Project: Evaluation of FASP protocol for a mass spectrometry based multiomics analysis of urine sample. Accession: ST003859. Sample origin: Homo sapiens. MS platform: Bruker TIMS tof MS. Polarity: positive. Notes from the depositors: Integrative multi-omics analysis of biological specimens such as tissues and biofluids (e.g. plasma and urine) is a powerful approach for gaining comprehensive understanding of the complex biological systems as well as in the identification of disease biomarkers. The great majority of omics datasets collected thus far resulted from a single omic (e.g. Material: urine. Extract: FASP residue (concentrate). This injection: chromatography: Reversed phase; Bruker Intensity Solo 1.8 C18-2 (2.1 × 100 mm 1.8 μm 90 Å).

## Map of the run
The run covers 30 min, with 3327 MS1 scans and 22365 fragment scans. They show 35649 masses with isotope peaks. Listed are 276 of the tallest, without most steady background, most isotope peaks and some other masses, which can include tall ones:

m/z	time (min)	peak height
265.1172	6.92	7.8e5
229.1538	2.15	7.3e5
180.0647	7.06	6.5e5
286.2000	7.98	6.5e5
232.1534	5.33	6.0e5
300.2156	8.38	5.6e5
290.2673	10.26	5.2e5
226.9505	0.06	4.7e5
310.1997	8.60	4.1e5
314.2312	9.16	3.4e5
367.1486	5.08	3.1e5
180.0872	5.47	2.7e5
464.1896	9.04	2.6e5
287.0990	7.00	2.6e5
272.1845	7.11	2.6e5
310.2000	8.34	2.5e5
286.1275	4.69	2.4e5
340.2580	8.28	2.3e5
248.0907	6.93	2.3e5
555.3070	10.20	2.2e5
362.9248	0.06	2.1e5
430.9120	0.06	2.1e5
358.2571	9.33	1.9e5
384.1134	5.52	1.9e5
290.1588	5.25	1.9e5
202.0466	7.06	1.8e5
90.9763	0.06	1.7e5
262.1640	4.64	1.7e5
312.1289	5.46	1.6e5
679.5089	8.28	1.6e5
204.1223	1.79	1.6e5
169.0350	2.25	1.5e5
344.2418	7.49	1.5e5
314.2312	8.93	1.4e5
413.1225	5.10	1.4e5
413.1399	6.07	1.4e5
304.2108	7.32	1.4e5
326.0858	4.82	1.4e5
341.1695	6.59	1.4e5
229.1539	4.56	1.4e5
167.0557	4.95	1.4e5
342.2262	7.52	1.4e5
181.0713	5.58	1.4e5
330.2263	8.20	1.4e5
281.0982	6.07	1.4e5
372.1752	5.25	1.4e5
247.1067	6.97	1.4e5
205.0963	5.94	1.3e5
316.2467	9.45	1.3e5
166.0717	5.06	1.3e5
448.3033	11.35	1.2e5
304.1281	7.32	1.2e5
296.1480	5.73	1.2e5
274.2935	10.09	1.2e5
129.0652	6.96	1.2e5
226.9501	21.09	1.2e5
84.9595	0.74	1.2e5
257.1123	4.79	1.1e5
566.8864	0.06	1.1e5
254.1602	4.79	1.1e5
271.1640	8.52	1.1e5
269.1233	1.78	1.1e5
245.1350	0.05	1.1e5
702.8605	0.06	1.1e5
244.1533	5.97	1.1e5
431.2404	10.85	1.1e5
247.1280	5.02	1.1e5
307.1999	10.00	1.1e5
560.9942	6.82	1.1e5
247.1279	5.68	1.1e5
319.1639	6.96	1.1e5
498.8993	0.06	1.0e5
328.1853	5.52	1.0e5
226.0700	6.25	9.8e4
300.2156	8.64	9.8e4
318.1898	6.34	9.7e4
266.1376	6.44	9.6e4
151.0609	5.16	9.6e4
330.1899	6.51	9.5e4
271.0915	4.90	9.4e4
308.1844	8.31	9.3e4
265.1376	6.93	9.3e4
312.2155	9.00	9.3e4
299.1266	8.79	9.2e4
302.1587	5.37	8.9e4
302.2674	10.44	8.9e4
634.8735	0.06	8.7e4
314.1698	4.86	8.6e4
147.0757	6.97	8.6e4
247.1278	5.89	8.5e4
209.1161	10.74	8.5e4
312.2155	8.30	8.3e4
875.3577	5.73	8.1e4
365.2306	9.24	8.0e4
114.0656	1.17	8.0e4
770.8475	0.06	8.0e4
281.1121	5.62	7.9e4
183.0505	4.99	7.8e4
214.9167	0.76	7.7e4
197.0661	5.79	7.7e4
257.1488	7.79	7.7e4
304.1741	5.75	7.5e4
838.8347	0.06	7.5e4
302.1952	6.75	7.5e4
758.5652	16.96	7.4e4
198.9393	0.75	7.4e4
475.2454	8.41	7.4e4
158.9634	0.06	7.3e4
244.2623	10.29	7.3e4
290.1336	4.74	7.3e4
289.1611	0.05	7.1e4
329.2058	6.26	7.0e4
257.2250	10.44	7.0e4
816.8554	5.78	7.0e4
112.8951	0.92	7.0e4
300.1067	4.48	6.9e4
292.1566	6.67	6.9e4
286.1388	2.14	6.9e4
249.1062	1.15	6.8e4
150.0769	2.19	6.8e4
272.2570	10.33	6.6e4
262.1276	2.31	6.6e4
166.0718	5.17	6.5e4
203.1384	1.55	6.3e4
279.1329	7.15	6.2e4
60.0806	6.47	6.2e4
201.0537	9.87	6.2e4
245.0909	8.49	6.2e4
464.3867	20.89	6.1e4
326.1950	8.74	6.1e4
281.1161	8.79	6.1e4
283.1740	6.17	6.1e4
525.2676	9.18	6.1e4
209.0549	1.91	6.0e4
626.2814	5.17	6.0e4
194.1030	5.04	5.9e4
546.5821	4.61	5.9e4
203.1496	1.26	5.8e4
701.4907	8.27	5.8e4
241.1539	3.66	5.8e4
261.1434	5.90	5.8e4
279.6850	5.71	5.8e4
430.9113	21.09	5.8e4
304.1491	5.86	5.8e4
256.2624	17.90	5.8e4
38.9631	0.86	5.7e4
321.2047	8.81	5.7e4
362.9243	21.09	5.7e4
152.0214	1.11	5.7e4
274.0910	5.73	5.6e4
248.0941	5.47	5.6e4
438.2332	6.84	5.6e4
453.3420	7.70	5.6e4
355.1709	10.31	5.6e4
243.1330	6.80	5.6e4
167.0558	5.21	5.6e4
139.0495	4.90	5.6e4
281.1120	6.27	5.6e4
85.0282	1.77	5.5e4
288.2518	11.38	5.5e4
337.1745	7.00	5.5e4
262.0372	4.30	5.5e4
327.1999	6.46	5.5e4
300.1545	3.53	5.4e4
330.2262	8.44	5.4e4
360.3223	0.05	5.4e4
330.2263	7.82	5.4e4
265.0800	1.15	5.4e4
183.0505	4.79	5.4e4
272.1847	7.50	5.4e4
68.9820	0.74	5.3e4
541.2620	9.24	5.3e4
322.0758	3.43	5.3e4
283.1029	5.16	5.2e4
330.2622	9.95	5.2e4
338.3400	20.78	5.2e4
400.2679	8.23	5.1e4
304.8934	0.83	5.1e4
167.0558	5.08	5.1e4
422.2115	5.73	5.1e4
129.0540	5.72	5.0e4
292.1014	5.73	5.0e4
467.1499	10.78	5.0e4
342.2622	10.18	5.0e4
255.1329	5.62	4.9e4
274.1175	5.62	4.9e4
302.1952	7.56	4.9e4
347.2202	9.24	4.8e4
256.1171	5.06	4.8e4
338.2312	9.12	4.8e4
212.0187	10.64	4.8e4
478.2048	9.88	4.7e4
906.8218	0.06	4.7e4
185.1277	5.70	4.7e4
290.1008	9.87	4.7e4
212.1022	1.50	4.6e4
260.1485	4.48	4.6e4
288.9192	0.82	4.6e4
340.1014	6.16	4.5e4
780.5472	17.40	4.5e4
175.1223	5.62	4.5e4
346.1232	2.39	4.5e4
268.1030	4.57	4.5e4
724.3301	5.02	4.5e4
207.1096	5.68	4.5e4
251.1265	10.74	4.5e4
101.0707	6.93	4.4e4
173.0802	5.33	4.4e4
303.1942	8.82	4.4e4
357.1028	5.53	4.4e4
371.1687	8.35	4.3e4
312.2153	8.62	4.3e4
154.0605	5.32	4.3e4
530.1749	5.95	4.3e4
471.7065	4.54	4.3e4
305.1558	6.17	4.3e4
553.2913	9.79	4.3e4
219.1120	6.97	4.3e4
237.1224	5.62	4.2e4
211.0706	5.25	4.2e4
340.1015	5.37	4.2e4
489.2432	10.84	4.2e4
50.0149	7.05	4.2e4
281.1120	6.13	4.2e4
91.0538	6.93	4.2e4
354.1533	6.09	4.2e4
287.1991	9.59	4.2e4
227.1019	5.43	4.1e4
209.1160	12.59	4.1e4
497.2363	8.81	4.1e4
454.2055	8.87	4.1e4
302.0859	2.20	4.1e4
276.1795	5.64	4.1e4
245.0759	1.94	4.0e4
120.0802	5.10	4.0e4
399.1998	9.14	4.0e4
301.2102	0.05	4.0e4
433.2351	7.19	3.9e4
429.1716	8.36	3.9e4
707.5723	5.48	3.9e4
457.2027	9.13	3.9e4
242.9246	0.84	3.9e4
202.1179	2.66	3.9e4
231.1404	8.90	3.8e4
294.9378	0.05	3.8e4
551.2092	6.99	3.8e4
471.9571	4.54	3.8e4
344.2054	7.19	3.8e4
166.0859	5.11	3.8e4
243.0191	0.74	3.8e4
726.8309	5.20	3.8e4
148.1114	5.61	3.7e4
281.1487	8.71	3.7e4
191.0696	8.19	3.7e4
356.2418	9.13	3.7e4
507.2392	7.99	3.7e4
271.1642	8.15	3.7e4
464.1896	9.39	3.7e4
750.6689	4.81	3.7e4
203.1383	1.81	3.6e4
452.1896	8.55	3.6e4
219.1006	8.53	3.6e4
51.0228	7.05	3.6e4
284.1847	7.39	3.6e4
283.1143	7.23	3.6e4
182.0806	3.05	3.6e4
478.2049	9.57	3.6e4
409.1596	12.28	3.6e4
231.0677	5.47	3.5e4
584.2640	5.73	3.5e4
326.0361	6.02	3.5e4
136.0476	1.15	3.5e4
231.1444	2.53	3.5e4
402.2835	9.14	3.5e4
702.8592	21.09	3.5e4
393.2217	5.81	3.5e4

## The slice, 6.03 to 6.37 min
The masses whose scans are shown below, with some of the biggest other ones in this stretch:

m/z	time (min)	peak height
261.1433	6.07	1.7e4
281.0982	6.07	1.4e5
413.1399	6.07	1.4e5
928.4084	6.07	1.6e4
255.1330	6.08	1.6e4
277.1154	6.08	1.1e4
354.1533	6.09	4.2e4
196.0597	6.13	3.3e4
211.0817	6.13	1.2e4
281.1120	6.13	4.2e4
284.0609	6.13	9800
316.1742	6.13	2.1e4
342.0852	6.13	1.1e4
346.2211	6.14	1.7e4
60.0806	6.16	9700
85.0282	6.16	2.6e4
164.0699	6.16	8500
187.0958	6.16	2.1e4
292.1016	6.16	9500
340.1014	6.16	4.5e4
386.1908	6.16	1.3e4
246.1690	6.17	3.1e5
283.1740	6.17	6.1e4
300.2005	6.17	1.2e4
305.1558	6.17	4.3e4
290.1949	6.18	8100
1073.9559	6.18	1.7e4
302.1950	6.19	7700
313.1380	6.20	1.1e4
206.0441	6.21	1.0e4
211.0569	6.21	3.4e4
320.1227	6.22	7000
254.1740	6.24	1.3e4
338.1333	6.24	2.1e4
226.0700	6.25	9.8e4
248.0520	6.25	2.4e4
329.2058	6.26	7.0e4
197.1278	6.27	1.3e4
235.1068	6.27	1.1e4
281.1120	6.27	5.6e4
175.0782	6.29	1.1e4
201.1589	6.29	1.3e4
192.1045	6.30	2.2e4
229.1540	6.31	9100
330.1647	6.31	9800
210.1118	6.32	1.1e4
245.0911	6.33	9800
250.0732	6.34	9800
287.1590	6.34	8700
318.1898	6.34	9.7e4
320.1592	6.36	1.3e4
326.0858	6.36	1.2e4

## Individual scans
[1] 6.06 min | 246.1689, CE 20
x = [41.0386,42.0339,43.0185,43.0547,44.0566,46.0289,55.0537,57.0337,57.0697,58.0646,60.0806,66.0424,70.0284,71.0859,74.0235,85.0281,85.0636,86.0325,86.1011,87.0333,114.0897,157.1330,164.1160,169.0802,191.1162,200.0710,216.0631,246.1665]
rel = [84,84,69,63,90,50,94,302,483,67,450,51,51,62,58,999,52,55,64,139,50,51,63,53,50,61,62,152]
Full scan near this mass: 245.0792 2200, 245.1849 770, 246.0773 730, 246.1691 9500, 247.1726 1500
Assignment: Ion formula C12H24NO4+; adduct and structure open.
Assigned peaks: 41.0386 C3H5+; 42.0339 C2H4N+; 43.0185 C2H3O+; 43.0547 C3H7+; 46.0289 CH4NO+; 55.0537 C4H7+; 57.0337 C3H5O+; 57.0697 C4H9+; 58.0646 C3H8N+; 60.0806 C3H10N+; 70.0284 C3H4NO+; 71.0859 C5H11+; 74.0235 C2H4NO2+; 85.0281 C4H5O2+; 85.0636 C5H9O+; 246.1665 C12H24NO4+ precursor

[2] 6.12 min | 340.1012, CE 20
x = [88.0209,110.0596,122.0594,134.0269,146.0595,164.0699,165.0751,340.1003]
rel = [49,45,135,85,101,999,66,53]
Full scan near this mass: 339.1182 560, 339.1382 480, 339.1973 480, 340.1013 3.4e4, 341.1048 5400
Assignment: C15H18NO8+; most likely C15H17NO8 as [M+H]+. No structure assigned. Likely class: Organooxygen compounds.
Chance of each structure for C15H17NO8 [M+H]+: 18% O=C1CCc2cc(OC3OC(C(=O)O)C(O)C(O)C3O)ccc2N1; 6% C=CC(=O)Nc1ccc(OC2OC(C(=O)O)C(O)C(O)C2O)cc1; 3% O=C1CCc2ccc(OC3OC(C(=O)O)C(O)C(O)C3O)cc2N1 (in silico); 73% not listed
Assigned peaks: 110.0596 C6H8NO+; 122.0594 C7H8NO+; 146.0595 C9H8NO+; 164.0699 C9H10NO2+; 340.1003 C15H18NO8+ precursor

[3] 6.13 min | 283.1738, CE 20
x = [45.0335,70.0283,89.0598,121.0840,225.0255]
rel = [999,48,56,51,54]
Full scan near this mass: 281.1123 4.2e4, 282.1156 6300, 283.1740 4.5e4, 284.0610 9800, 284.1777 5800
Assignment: [M+H]+ of C12H26O7; best candidate, uncertain: Hexaethylene glycol, OCCOCCOCCOCCOCCOCCO. Likely class: Organooxygen compounds. A better scan would help confirm this.
Chance of each structure for C12H26O7 [M+H]+: 68% Hexaethylene glycol, OCCOCCOCCOCCOCCOCCO; 32% not listed
Assigned peaks: 45.0335 C2H5O+; 89.0598 C4H9O2+

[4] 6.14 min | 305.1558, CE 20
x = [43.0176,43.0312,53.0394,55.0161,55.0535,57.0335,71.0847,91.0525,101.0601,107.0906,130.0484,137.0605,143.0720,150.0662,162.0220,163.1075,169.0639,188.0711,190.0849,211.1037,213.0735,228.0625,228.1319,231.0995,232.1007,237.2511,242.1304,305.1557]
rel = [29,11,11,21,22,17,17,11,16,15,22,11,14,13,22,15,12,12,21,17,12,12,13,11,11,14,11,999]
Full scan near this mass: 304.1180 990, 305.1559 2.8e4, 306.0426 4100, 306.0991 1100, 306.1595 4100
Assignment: Appears at about the same time as scan 3, and the two masses fit one molecule, C12H26O7, as [M+H]+ there and [M+Na]+ here. The ion is then C12H26NaO7+.

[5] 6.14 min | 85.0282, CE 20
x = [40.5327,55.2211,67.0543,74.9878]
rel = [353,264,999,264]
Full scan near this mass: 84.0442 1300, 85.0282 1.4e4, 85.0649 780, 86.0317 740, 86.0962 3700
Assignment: Comes out with scan 1, whose fragments include this mass, so it may be a piece formed before the scan. Without that clue: Ion formula C4H5O2+; adduct and structure open. May be an in-source fragment. Some main peaks are unassigned, so the spectrum may be mixed.

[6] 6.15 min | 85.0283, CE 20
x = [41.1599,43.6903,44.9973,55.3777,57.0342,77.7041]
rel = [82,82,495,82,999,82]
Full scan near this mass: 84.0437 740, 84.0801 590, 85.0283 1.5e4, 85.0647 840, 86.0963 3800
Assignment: Elutes with scan 1, whose fragments include this mass, so it may be a piece formed before the scan. Without that clue: Ion formula C4H5O2+; adduct and structure open. A better scan would help confirm this.
Chance of each structure for C4H4O2 [M+H]+: 8% 2(5H)-Furanone, O=C1C=CCO1; 4% 3-methylcyclopropane-1,2-dione, CC1C(=O)C1=O; 88% not listed
Assigned peaks: 44.9973 CHO2+ loss of C3H4; 57.0342 C3H5O+ loss of CO

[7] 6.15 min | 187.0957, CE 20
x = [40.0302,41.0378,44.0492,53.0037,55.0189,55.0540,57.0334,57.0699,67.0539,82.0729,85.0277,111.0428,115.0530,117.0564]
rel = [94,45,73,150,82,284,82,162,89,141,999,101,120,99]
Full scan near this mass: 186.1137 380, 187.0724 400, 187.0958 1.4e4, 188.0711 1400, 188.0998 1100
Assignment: Ion formula C9H15O4+; adduct and structure open.
Assigned peaks: 41.0378 C3H5+; 55.0540 C4H7+; 57.0334 C3H5O+; 57.0699 C4H9+; 67.0539 C5H7+; 85.0277 C4H5O2+; 111.0428 C6H7O2+ loss of C3H8O2; 115.0530 C9H7+

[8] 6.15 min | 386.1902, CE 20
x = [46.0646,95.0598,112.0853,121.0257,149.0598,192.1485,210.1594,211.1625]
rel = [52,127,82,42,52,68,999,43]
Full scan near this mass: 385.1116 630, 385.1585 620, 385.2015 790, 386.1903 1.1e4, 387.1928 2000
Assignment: C17H28N3O7+; most likely C17H27N3O7 as [M+H]+. No structure assigned. Likely class: Organooxygen compounds. A better scan would help confirm this.
Chance of each structure for C17H27N3O7 [M+H]+: 15% CCCCCC(=O)NCCc1cncn1C1OC(C(=O)O)C(O)C(O)C1O (in silico); 85% not listed
Assigned peaks: 46.0646 C2H8N+; 95.0598 C5H7N2+; 149.0598 C9H9O2+; 192.1485 C11H18N3+; 210.1594 C11H20N3O+

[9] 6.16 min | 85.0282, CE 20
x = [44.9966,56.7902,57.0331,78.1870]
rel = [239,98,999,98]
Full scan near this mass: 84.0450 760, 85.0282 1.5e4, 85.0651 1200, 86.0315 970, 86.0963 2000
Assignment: Comes out with scan 1, which has this ion among its fragments, so it may be a piece broken off in the ion source. Without that clue: Ion formula C4H5O2+; adduct and structure open. A better scan would help confirm this.
Chance of each structure for C4H4O2 [M+H]+: 8% 2(5H)-Furanone, O=C1C=CCO1; 4% 3-methylcyclopropane-1,2-dione, CC1C(=O)C1=O; 88% not listed
Assigned peaks: 44.9966 CHO2+ loss of C3H4; 57.0331 C3H5O+ loss of CO

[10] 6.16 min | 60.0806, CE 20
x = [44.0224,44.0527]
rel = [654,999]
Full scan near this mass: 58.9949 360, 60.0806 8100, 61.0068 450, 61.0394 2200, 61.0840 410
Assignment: Ion formula C3H10N+; adduct and structure open. A better scan would help confirm this. Some main peaks are unassigned, so the spectrum may be mixed.

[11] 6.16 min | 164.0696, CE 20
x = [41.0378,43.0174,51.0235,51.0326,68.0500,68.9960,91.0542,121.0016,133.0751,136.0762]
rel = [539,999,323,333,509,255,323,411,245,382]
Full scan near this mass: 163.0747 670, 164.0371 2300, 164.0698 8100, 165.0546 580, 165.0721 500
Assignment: Appears at about the same time as scan 2, which has this ion among its fragments, so it may be a piece formed before the scan. Going by this scan only: Ion formula probably C9H10NO2+. A better scan would help confirm this.
Chance of each structure for C9H9NO2 [M+H]+: 7% 1,6,7,8-tetrahydroquinoline-2,5-dione, O=C1CCCc2[nH]c(=O)ccc21; 3% 10-oxa-1-azatricyclo[7.1.1.02,7]undeca-2(7),3-dien-11-one, O=C1C2CC3=C(C=CCC3)N1O2; 90% not listed
Assigned peaks: 41.0378 C3H5+; 43.0174 C2H3O+; 51.0235 C4H3+; 68.0500 C4H6N+ loss of C5H4O2; 68.9960 C3HO2+ loss of C6H9N; 91.0542 C7H7+ loss of C2H3NO2

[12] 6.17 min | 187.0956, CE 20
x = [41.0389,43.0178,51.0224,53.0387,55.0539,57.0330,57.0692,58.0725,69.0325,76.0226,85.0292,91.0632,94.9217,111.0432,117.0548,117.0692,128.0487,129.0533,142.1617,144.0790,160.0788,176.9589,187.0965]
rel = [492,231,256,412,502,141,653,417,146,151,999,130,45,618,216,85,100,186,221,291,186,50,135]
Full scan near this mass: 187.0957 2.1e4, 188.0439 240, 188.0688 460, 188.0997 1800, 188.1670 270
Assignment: Ion formula C9H15O4+; adduct and structure open. A better scan would help confirm this.
Assigned peaks: 41.0389 C3H5+; 43.0178 C2H3O+; 51.0224 C4H3+; 53.0387 C4H5+; 55.0539 C4H7+; 57.0330 C3H5O+; 57.0692 C4H9+; 69.0325 C4H5O+; 111.0432 C6H7O2+ loss of C3H8O2; 117.0548 C5H9O3+ loss of C4H6O; 129.0533 C6H9O3+ loss of C3H6O; 187.0965 C9H15O4+ precursor

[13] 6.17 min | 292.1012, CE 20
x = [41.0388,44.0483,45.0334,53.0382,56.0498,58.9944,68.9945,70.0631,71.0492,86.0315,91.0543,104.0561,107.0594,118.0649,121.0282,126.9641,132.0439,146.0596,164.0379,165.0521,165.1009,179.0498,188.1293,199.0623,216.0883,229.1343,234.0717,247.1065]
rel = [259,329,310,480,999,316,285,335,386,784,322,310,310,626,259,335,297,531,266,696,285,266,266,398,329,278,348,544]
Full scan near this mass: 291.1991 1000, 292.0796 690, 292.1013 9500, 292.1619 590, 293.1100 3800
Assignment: Ion formula probably C11H18NO8+. A better scan would help confirm this.

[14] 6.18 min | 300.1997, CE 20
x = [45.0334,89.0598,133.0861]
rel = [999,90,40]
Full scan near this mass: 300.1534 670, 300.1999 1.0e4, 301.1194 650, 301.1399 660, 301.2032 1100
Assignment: Appears at about the same time as scan 3, and together they fit one molecule, C12H26O7, as [M+H]+ there and [M+NH4]+ here. [M+NH4]+ of C12H26O7, probably Hexaethylene glycol, OCCOCCOCCOCCOCCOCCO.
Chance of each structure for C12H26O7 [M+NH4]+: 88% Hexaethylene glycol, OCCOCCOCCOCCOCCOCCO; 12% not listed
Assigned peaks: 45.0334 C2H5O+; 89.0598 C4H9O2+ (piece *CCOCCO); 133.0861 C6H13O3+ (piece *CCOCCOCCO)

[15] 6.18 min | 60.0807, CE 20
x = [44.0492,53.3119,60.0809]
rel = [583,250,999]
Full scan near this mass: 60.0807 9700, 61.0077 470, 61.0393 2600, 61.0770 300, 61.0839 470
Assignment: Ion formula C3H10N+; adduct and structure open. A better scan would help confirm this.
Chance of each structure for C3H9N [M+H]+: 14% Trimethylamine, CN(C)C; 13% Isopropylamine, CC(C)N; 7% Ethylmethylamine, CCNC; 4% Propylamine, CCCN; 62% not listed
Assigned peaks: 44.0492 C2H6N+ loss of CH4; 60.0809 C3H10N+ precursor

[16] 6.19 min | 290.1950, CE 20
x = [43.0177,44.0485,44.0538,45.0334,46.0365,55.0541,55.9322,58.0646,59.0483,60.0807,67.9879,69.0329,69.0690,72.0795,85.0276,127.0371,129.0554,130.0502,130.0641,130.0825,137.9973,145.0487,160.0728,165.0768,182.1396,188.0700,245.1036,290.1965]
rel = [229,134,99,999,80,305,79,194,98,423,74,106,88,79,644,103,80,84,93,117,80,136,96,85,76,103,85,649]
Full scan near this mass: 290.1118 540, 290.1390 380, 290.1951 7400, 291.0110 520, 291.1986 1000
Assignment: Fragments are those of a acylcarnitine. Mass fits CAR 7:0;O, C14H27NO5, as [M+H]+. The places of the oxygens and of any double bond are not determined.
Assigned peaks: 43.0177 C2H3O+; 44.0485 C2H6N+; 45.0334 C2H5O+; 55.0541 C4H7+; 58.0646 C3H8N+; 59.0483 C3H7O+; 60.0807 C3H10N+; 69.0329 C4H5O+; 69.0690 C5H9+; 72.0795 C4H10N+; 85.0276 C4H5O2+; 130.0502 C5H8NO3+; 130.0641 C9H8N+; 145.0487 C6H9O4+; 290.1965 C14H28NO5+ precursor

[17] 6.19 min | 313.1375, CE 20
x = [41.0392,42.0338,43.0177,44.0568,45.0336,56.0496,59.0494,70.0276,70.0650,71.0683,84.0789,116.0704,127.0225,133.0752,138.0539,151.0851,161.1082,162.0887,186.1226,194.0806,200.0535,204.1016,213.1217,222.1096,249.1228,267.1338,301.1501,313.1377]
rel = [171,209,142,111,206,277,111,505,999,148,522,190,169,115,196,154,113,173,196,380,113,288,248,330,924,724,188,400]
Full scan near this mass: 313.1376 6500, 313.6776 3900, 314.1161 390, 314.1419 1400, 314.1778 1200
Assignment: Ion formula probably C14H21N2O6+. This spectrum alone may not be enough to confirm it.
Assigned peaks: 41.0392 C3H5+; 42.0338 C2H4N+; 43.0177 C2H3O+; 45.0336 C2H5O+; 56.0496 C3H6N+; 59.0494 C3H7O+; 70.0276 C3H4NO+; 70.0650 C4H8N+; 116.0704 C5H10NO2+; 133.0752 C8H9N2+; 138.0539 C7H8NO2+; 151.0851 C8H11N2O+; 194.0806 C10H12NO3+; 204.1016 C12H14NO2+; 213.1217 C10H17N2O3+; 249.1228 C13H17N2O3+ loss of CH2O2 + H2O; 267.1338 C13H19N2O4+ loss of CH2O2; 313.1377 C14H21N2O6+ precursor

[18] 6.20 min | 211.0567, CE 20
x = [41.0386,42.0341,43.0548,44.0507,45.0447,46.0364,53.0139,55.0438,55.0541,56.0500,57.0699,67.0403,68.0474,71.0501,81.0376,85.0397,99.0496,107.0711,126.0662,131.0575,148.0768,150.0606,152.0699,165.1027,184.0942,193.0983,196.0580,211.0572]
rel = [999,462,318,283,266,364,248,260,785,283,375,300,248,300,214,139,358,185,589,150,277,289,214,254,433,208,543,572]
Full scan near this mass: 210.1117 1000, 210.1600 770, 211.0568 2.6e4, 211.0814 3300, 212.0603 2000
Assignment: By mass alone: 57.0699 C4H9+, 55.0541 C4H7+, 41.0386 C3H5+. Formula: undetermined. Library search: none.

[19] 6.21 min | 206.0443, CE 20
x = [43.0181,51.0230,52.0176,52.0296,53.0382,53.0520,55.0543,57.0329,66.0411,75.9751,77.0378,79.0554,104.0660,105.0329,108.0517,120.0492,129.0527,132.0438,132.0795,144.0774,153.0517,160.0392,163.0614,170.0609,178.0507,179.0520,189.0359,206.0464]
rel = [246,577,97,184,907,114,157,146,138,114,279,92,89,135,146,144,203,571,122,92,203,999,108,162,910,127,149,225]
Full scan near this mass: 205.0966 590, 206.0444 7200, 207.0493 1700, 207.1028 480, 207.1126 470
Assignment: Ion formula C10H8NO4+; adduct and structure open.
Chance of each structure for C10H7NO4 [M+H]+: 24% xanthurenic acid, O=C(O)c1cc(O)c2cccc(O)c2n1; 76% not listed
Assigned peaks: 43.0181 C2H3O+; 51.0230 C4H3+; 52.0176 C3H2N+; 53.0382 C4H5+; 77.0378 C6H5+; 105.0329 C7H5O+; 132.0438 C8H6NO+ loss of C2H2O3; 160.0392 C9H6NO2+ loss of CH2O2; 206.0464 C10H8NO4+ precursor

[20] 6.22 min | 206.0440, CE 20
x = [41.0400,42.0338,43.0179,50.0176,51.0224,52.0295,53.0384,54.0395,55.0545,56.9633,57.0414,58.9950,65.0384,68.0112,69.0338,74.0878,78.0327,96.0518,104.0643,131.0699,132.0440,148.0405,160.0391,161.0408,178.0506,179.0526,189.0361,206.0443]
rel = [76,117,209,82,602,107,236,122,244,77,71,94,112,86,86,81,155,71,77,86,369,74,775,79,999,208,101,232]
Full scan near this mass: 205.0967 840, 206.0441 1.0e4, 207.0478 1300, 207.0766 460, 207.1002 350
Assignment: Ion formula C10H8NO4+; adduct and structure open.
Chance of each structure for C10H7NO4 [M+H]+: 24% xanthurenic acid, O=C(O)c1cc(O)c2cccc(O)c2n1; 76% not listed
Assigned peaks: 42.0338 C2H4N+; 43.0179 C2H3O+; 51.0224 C4H3+; 53.0384 C4H5+; 65.0384 C5H5+; 69.0338 C4H5O+; 78.0327 C5H4N+; 132.0440 C8H6NO+ loss of C2H2O3; 160.0391 C9H6NO2+ loss of CH2O2; 206.0443 C10H8NO4+ precursor

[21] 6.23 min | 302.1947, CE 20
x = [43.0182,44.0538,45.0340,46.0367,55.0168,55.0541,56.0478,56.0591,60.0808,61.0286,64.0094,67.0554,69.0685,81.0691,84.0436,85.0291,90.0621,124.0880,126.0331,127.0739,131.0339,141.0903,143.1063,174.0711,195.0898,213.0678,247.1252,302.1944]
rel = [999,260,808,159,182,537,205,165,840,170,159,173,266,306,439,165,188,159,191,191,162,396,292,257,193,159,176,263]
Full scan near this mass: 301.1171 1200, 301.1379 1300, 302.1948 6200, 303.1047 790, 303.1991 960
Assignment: Ion formula C15H28NO5+; adduct and structure open.
Assigned peaks: 43.0182 C2H3O+; 45.0340 C2H5O+; 55.0168 C3H3O+; 55.0541 C4H7+; 60.0808 C3H10N+; 61.0286 C2H5O2+; 81.0691 C6H9+; 84.0436 C4H6NO+; 127.0739 C7H11O2+; 131.0339 C5H7O4+; 141.0903 C8H13O2+; 143.1063 C8H15O2+; 302.1944 C15H28NO5+ precursor

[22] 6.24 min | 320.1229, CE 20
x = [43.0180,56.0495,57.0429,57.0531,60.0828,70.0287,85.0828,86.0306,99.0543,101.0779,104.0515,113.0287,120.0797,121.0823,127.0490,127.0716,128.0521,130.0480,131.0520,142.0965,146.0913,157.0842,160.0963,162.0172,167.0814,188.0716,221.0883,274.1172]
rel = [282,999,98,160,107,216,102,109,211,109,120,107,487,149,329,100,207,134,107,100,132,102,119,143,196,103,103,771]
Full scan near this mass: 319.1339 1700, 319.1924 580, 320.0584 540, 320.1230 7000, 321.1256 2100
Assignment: Ion formula probably C15H18N3O5+.
Chance of each structure for C15H17N3O5 [M+H]+: 10% NC1CC(=O)N(CC(=O)NC(Cc2ccccc2)C(=O)O)C1=O (in silico); 90% not listed
Assigned peaks: 43.0180 C2H3O+; 56.0495 C3H6N+; 70.0287 C3H4NO+; 99.0543 C4H7N2O+; 120.0797 C8H10N+; 127.0490 C5H7N2O2+; 142.0965 C6H12N3O+; 146.0913 C5H12N3O2+; 160.0963 C7H14NO3+; 167.0814 C8H11N2O2+; 274.1172 C14H16N3O3+ loss of CH2O2

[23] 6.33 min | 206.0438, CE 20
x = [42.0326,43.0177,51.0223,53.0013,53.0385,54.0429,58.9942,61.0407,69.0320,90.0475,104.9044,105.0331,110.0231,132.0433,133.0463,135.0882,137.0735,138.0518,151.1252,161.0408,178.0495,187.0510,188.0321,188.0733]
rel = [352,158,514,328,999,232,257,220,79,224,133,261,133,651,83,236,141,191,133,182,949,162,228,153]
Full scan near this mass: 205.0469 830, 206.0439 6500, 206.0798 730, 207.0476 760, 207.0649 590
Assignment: Ion formula C10H8NO4+; adduct and structure open.
Assigned peaks: 43.0177 C2H3O+; 51.0223 C4H3+; 53.0013 C3HO+; 53.0385 C4H5+; 105.0331 C7H5O+; 110.0231 C5H4NO2+ loss of C5H4O2; 132.0433 C8H6NO+ loss of C2H2O3; 178.0495 C9H8NO3+ loss of CO

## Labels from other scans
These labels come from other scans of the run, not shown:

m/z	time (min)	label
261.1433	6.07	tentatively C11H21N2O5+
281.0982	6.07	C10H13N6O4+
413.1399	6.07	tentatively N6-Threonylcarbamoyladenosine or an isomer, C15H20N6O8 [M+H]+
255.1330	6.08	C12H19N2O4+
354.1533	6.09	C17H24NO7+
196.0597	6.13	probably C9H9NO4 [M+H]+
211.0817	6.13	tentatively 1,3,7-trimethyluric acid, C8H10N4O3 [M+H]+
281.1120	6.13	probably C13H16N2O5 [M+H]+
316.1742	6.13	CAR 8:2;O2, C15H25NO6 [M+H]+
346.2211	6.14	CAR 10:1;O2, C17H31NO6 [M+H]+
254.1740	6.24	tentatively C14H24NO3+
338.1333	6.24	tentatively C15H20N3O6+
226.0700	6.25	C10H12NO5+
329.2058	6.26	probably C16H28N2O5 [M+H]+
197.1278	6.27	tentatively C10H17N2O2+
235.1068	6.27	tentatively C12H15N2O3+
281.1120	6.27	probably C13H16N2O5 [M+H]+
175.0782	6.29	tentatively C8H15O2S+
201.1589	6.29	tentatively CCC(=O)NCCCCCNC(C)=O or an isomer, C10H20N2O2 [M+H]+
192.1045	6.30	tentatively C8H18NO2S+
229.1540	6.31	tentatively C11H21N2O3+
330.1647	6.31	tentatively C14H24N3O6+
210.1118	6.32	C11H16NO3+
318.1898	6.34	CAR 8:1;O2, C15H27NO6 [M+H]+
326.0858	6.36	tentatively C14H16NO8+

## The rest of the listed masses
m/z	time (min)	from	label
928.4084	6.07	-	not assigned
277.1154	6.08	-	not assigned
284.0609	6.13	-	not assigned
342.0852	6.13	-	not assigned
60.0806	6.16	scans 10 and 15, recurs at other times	probably C3H10N+ (the spectrum may be mixed) (perhaps background, or a peak's tail)
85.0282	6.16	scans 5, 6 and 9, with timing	C4H5O2+, probably an in-source fragment of the molecule that gives 246.1690 (C12H24NO4+)
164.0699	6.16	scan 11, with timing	C9H10NO2+, probably an in-source fragment of the molecule that gives 340.1014 (C15H17NO8)
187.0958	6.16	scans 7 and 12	C9H15O4+
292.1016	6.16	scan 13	tentatively C11H18NO8+
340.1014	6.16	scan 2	probably C15H17NO8 [M+H]+
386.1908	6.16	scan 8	probably C17H27N3O7 [M+H]+
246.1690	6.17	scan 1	C12H24NO4+
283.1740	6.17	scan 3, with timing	probably [M+H]+ of the molecule that gives 300.2005 (likely Hexaethylene glycol), usually a lab contaminant
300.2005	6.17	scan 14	likely Hexaethylene glycol, C12H26O7 [M+NH4]+, usually a lab contaminant
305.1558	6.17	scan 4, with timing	probably [M+Na]+ of the molecule that gives 300.2005 (likely Hexaethylene glycol), usually a lab contaminant
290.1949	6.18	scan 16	CAR 7:0;O, C14H27NO5 [M+H]+
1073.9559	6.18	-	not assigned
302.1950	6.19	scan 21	C15H28NO5+
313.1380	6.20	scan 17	tentatively C14H21N2O6+
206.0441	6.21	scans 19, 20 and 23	C10H8NO4+
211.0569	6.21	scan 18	not assigned
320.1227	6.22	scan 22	tentatively C15H18N3O5+
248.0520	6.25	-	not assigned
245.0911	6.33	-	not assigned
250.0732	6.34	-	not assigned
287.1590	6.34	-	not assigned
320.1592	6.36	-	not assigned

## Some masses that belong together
- At 6.16 min, 2 masses probably come from one molecule, C15H17NO8: 340.1014 [M+H]+ and 164.0699 fragment.
- At 6.17 min, 3 masses probably come from one molecule, likely Hexaethylene glycol (C12H26O7), usually a lab contaminant: 300.2005 [M+NH4]+, 283.1740 [M+H]+ and 305.1558 [M+Na]+.